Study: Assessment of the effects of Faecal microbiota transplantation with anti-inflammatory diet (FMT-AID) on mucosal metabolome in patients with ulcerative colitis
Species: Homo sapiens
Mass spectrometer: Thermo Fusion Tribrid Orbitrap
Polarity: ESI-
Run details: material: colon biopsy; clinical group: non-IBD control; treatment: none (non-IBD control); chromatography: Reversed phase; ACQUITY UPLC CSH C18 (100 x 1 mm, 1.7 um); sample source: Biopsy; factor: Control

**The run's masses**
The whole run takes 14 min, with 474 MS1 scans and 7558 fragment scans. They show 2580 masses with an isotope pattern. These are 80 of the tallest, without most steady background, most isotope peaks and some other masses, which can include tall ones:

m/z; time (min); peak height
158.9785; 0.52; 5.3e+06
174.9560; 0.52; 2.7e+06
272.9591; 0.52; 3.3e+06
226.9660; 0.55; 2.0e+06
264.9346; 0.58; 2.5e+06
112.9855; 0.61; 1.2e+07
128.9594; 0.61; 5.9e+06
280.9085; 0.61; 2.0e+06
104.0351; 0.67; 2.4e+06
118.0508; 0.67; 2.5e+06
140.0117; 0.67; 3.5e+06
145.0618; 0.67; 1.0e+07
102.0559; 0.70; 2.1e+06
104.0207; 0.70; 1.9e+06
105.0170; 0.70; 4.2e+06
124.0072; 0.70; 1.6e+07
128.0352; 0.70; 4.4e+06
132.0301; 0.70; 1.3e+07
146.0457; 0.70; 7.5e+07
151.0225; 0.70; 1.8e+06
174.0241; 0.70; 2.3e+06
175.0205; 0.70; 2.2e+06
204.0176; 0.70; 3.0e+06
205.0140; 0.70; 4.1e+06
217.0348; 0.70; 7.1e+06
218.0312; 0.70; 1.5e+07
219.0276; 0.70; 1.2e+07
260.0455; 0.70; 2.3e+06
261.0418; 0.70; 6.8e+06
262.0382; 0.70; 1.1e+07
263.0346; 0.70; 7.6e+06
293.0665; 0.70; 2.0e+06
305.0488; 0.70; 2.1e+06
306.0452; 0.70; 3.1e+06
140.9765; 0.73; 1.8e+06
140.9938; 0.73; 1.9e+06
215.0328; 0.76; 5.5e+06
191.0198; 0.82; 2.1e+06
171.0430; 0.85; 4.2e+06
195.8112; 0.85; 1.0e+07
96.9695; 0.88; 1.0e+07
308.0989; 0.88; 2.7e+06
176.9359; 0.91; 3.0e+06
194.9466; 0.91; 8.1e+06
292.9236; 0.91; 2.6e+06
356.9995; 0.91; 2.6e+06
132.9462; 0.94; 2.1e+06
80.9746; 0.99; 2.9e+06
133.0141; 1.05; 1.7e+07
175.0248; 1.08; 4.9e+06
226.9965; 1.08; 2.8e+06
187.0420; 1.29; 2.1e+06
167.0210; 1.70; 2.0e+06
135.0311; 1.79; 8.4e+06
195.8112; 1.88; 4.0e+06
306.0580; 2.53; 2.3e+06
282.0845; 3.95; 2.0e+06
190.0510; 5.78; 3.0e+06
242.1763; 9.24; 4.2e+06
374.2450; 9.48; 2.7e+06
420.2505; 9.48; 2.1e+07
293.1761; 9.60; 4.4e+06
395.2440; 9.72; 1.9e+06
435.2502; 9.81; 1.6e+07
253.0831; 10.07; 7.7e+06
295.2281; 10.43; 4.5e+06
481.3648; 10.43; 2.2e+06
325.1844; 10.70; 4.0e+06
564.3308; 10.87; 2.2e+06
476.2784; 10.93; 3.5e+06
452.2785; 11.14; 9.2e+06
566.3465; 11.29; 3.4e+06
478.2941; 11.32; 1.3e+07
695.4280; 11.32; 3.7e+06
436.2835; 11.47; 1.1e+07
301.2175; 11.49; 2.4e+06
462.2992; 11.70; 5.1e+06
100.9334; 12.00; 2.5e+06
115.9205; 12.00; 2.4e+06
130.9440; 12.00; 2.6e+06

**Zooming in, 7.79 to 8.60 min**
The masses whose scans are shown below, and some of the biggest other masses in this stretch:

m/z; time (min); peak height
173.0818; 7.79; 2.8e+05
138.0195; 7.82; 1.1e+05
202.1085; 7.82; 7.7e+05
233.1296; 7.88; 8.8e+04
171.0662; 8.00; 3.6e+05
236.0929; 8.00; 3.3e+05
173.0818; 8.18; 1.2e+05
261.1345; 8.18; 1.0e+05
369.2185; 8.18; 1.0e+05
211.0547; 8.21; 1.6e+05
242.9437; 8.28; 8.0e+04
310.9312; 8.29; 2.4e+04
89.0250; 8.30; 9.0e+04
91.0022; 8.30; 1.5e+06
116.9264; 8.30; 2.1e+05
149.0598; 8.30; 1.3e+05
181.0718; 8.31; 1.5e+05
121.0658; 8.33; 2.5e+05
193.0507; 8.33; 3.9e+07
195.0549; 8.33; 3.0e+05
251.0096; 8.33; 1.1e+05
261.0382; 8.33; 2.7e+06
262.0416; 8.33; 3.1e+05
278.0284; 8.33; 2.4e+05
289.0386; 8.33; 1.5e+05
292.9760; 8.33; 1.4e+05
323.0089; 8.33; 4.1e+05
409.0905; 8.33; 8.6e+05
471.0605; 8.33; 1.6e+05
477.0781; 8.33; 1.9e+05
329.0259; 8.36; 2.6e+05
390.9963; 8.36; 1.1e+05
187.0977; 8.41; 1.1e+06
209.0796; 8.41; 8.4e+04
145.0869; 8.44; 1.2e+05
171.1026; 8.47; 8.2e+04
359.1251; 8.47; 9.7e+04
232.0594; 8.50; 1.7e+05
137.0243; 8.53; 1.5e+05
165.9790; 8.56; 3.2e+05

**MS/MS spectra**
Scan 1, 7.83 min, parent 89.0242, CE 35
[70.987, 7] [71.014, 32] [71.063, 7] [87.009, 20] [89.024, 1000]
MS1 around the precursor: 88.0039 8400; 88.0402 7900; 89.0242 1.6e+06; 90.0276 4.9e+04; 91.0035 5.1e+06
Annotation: C3H5O3-; most likely C3H6O3 as [M-H]-. No structure assigned.

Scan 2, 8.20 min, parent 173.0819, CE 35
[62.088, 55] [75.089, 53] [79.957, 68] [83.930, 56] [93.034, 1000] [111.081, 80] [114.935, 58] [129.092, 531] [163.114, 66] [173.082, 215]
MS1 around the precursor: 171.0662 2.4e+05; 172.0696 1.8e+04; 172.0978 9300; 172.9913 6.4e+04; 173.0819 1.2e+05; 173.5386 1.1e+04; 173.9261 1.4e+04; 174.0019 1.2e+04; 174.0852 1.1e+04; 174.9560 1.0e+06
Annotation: Composition C8H13O4-; not identified further.
Assigned peaks:
- m/z 93.034 C6H5O-
- m/z 111.081 C7H11O- loss of CH2O3
- m/z 129.092 C7H13O2- loss of CO2
- m/z 173.082 C8H13O4- precursor

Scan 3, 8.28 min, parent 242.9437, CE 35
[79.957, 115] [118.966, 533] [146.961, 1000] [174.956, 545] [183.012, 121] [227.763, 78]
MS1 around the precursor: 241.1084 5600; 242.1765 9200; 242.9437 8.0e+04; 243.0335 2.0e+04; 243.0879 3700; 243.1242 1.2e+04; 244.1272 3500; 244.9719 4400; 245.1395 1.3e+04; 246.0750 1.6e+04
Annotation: Reads as inorganic or metal-containing ion. A better scan would help confirm this.

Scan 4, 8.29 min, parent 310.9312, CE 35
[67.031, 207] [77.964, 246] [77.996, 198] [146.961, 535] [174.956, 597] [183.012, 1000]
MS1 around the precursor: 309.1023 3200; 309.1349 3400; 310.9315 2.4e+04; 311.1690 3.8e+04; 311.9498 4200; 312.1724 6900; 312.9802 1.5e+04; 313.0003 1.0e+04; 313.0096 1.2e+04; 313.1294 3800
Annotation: Reads as inorganic or metal-containing ion. The spectrum may be mixed.

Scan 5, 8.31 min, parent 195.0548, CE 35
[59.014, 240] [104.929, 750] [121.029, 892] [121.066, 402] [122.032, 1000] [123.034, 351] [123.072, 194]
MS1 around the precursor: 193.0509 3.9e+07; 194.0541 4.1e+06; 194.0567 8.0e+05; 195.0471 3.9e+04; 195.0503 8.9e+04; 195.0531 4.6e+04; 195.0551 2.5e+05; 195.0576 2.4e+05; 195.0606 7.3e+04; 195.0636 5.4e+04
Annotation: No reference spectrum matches. Formula: undetermined. The spectrum may be mixed.

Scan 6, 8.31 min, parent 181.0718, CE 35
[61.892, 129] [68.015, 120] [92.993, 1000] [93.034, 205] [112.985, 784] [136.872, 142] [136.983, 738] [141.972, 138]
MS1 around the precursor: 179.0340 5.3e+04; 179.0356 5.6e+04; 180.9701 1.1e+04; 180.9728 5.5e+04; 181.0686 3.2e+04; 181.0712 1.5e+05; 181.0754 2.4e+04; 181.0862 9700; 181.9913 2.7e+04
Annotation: Ion formula probably C6H13O6-. Much of the strong signal is not assigned to this ion. The spectrum may be mixed.

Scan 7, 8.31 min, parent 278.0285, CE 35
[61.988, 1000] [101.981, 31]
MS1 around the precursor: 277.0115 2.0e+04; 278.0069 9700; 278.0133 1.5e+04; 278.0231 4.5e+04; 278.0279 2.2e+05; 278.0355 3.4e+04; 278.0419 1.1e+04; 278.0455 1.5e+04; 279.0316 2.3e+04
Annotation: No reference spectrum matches. Ranked ion formulas (unconfirmed): C5H13NO10P- 0.57. The spectrum may be mixed.

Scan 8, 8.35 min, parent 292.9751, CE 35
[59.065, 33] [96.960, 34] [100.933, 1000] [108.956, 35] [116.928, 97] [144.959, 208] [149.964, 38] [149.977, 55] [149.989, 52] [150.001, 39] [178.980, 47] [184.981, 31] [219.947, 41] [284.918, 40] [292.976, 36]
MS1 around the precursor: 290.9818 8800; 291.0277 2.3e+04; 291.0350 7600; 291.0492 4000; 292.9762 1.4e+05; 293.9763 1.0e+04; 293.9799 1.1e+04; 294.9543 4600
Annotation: Reads as inorganic or metal-containing ion.

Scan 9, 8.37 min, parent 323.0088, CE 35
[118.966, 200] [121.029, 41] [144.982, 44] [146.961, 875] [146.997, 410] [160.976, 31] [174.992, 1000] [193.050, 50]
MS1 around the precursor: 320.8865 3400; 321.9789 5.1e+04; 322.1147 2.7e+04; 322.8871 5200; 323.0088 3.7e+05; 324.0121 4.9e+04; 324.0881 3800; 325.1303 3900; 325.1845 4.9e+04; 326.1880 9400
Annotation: Reads as inorganic or metal-containing ion. A better scan would help confirm this.

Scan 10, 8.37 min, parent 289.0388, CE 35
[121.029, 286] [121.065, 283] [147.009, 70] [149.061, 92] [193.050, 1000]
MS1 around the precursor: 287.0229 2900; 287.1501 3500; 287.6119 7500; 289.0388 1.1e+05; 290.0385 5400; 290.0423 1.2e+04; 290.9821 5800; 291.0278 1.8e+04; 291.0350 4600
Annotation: The ion is best explained as C11H13O7S-.
Assigned peaks:
- m/z 121.029 C7H5O2- loss of C4H8O5S
- m/z 121.065 C8H9O- loss of C3H4O6S
- m/z 149.061 C9H9O2- loss of C2H4O5S
- m/z 193.050 C10H9O4- loss of CH4O3S

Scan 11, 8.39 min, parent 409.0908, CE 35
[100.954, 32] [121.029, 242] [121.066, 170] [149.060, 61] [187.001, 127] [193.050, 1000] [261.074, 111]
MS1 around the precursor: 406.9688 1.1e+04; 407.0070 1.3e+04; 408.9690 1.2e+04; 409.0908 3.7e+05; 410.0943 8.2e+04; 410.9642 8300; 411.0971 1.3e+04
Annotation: C20H18NaO8-; most likely C20H20O8 as [M+Na-2H]-. No structure assigned. This ion alone may not settle the call.
Assigned peaks:
- m/z 121.029 C7H5O2-
- m/z 121.066 C8H9O-
- m/z 149.060 C9H9O2-
- m/z 193.050 C10H9O4-
- m/z 261.074 C12H14NaO5- loss of C8H4O3

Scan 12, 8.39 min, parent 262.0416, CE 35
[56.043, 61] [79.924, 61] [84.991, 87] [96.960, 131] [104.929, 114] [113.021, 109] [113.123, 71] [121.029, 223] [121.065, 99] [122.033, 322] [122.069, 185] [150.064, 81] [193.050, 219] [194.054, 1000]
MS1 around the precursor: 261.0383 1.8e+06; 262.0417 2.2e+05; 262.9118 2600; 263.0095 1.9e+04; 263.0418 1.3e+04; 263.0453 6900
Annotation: Reads as inorganic or metal-containing ion. A better scan would help confirm this.

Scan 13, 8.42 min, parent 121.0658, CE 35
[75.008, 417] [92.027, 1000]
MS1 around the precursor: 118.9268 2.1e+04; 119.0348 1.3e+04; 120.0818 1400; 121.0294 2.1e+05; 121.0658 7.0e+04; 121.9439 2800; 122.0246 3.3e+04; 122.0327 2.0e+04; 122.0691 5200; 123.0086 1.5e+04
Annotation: Appears at about the same time as scan 11, which has this ion among its fragments, so it may be a piece formed before the scan. Going by this scan only: Composition C8H9O-; not identified further.
Assigned peaks:
- m/z 92.027 C6H4O-•

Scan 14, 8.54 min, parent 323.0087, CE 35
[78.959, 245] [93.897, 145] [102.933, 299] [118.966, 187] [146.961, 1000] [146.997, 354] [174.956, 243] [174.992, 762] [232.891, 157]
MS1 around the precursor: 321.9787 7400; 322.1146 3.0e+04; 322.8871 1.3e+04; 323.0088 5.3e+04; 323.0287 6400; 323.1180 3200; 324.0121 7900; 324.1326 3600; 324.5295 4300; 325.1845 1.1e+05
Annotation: Reads as inorganic or metal-containing ion. A better scan would help confirm this.

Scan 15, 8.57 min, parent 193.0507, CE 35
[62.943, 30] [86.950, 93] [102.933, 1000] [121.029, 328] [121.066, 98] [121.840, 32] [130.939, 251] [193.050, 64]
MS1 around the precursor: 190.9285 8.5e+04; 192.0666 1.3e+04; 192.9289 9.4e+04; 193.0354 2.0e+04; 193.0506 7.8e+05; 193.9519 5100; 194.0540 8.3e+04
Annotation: Ion formula probably C10H9O4-. Much of the strong signal is not assigned to this ion.

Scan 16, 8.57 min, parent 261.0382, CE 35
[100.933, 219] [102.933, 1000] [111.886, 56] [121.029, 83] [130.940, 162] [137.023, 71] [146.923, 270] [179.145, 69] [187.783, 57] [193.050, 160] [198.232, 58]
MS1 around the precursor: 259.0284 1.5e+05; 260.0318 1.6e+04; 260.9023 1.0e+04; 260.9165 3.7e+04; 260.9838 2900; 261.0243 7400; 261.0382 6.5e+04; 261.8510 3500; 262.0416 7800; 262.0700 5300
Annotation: Elutes with scan 15, and the two masses fit one molecule, C10H10O4, as [M-H]- there and [M-H+HCOONa]- here. Without that clue: Reads as inorganic or metal-containing ion. The spectrum may be mixed.

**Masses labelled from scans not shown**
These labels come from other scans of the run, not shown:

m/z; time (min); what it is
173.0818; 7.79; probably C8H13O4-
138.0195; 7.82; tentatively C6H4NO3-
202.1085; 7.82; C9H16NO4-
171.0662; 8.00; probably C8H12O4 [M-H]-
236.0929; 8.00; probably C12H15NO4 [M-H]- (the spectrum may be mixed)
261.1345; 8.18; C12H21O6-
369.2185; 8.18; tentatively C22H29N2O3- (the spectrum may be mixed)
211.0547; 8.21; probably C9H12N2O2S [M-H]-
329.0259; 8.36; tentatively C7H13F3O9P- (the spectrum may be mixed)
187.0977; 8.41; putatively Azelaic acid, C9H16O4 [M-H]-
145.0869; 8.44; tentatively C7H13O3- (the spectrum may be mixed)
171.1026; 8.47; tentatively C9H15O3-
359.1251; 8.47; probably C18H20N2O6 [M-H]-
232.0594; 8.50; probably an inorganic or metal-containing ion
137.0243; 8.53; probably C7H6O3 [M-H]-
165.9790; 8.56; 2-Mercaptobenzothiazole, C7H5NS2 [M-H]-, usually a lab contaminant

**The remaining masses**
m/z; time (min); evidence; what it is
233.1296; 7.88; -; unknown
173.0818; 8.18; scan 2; C8H13O4-
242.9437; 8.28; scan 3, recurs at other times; probably an inorganic or metal-containing ion (perhaps background, or a peak's tail)
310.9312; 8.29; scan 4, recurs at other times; probably an inorganic or metal-containing ion (perhaps background, or a peak's tail)
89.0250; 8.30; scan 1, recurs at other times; probably C3H6O3 [M-H]- (perhaps background, or a peak's tail)
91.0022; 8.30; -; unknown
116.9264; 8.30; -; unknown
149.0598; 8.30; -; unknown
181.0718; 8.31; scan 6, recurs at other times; tentatively C6H13O6- (the spectrum may be mixed) (perhaps background, or a peak's tail)
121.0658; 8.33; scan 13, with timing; C8H9O-, probably an in-source fragment of the molecule that gives 409.0905 (C20H20O8)
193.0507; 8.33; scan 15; tentatively C10H9O4- (the spectrum may be mixed), which with 261.0382 fits [M-H]- of C10H10O4
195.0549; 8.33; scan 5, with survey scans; probably an isotope peak of 193.0507
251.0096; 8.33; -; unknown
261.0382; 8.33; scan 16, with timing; probably [M-H+HCOONa]- of the molecule that gives 193.0507 (tentatively C10H10O4)
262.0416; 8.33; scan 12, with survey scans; probably an isotope peak of 261.0382
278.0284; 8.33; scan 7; unknown
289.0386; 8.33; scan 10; C11H13O7S-
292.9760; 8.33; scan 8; probably an inorganic or metal-containing ion
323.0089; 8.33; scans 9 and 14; probably an inorganic or metal-containing ion
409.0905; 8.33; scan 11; probably C20H20O8 [M+Na-2H]-
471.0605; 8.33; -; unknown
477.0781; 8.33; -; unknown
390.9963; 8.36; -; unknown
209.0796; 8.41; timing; probably [M+Na-2H]- of the molecule that gives 187.0977 (putatively Azelaic acid)

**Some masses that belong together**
- At 8.33 min, 2 masses probably come from one molecule, C20H20O8: 409.0905 [M+Na-2H]- and 121.0658 fragment.
- At 8.33 min, 2 masses probably come from one molecule, C10H10O4: 193.0507 [M-H]- and 261.0382 [M-H+HCOONa]-.
- At 8.41 min, 2 masses probably come from one molecule, putatively Azelaic acid (C9H16O4): 187.0977 [M-H]- and 209.0796 [M+Na-2H]-.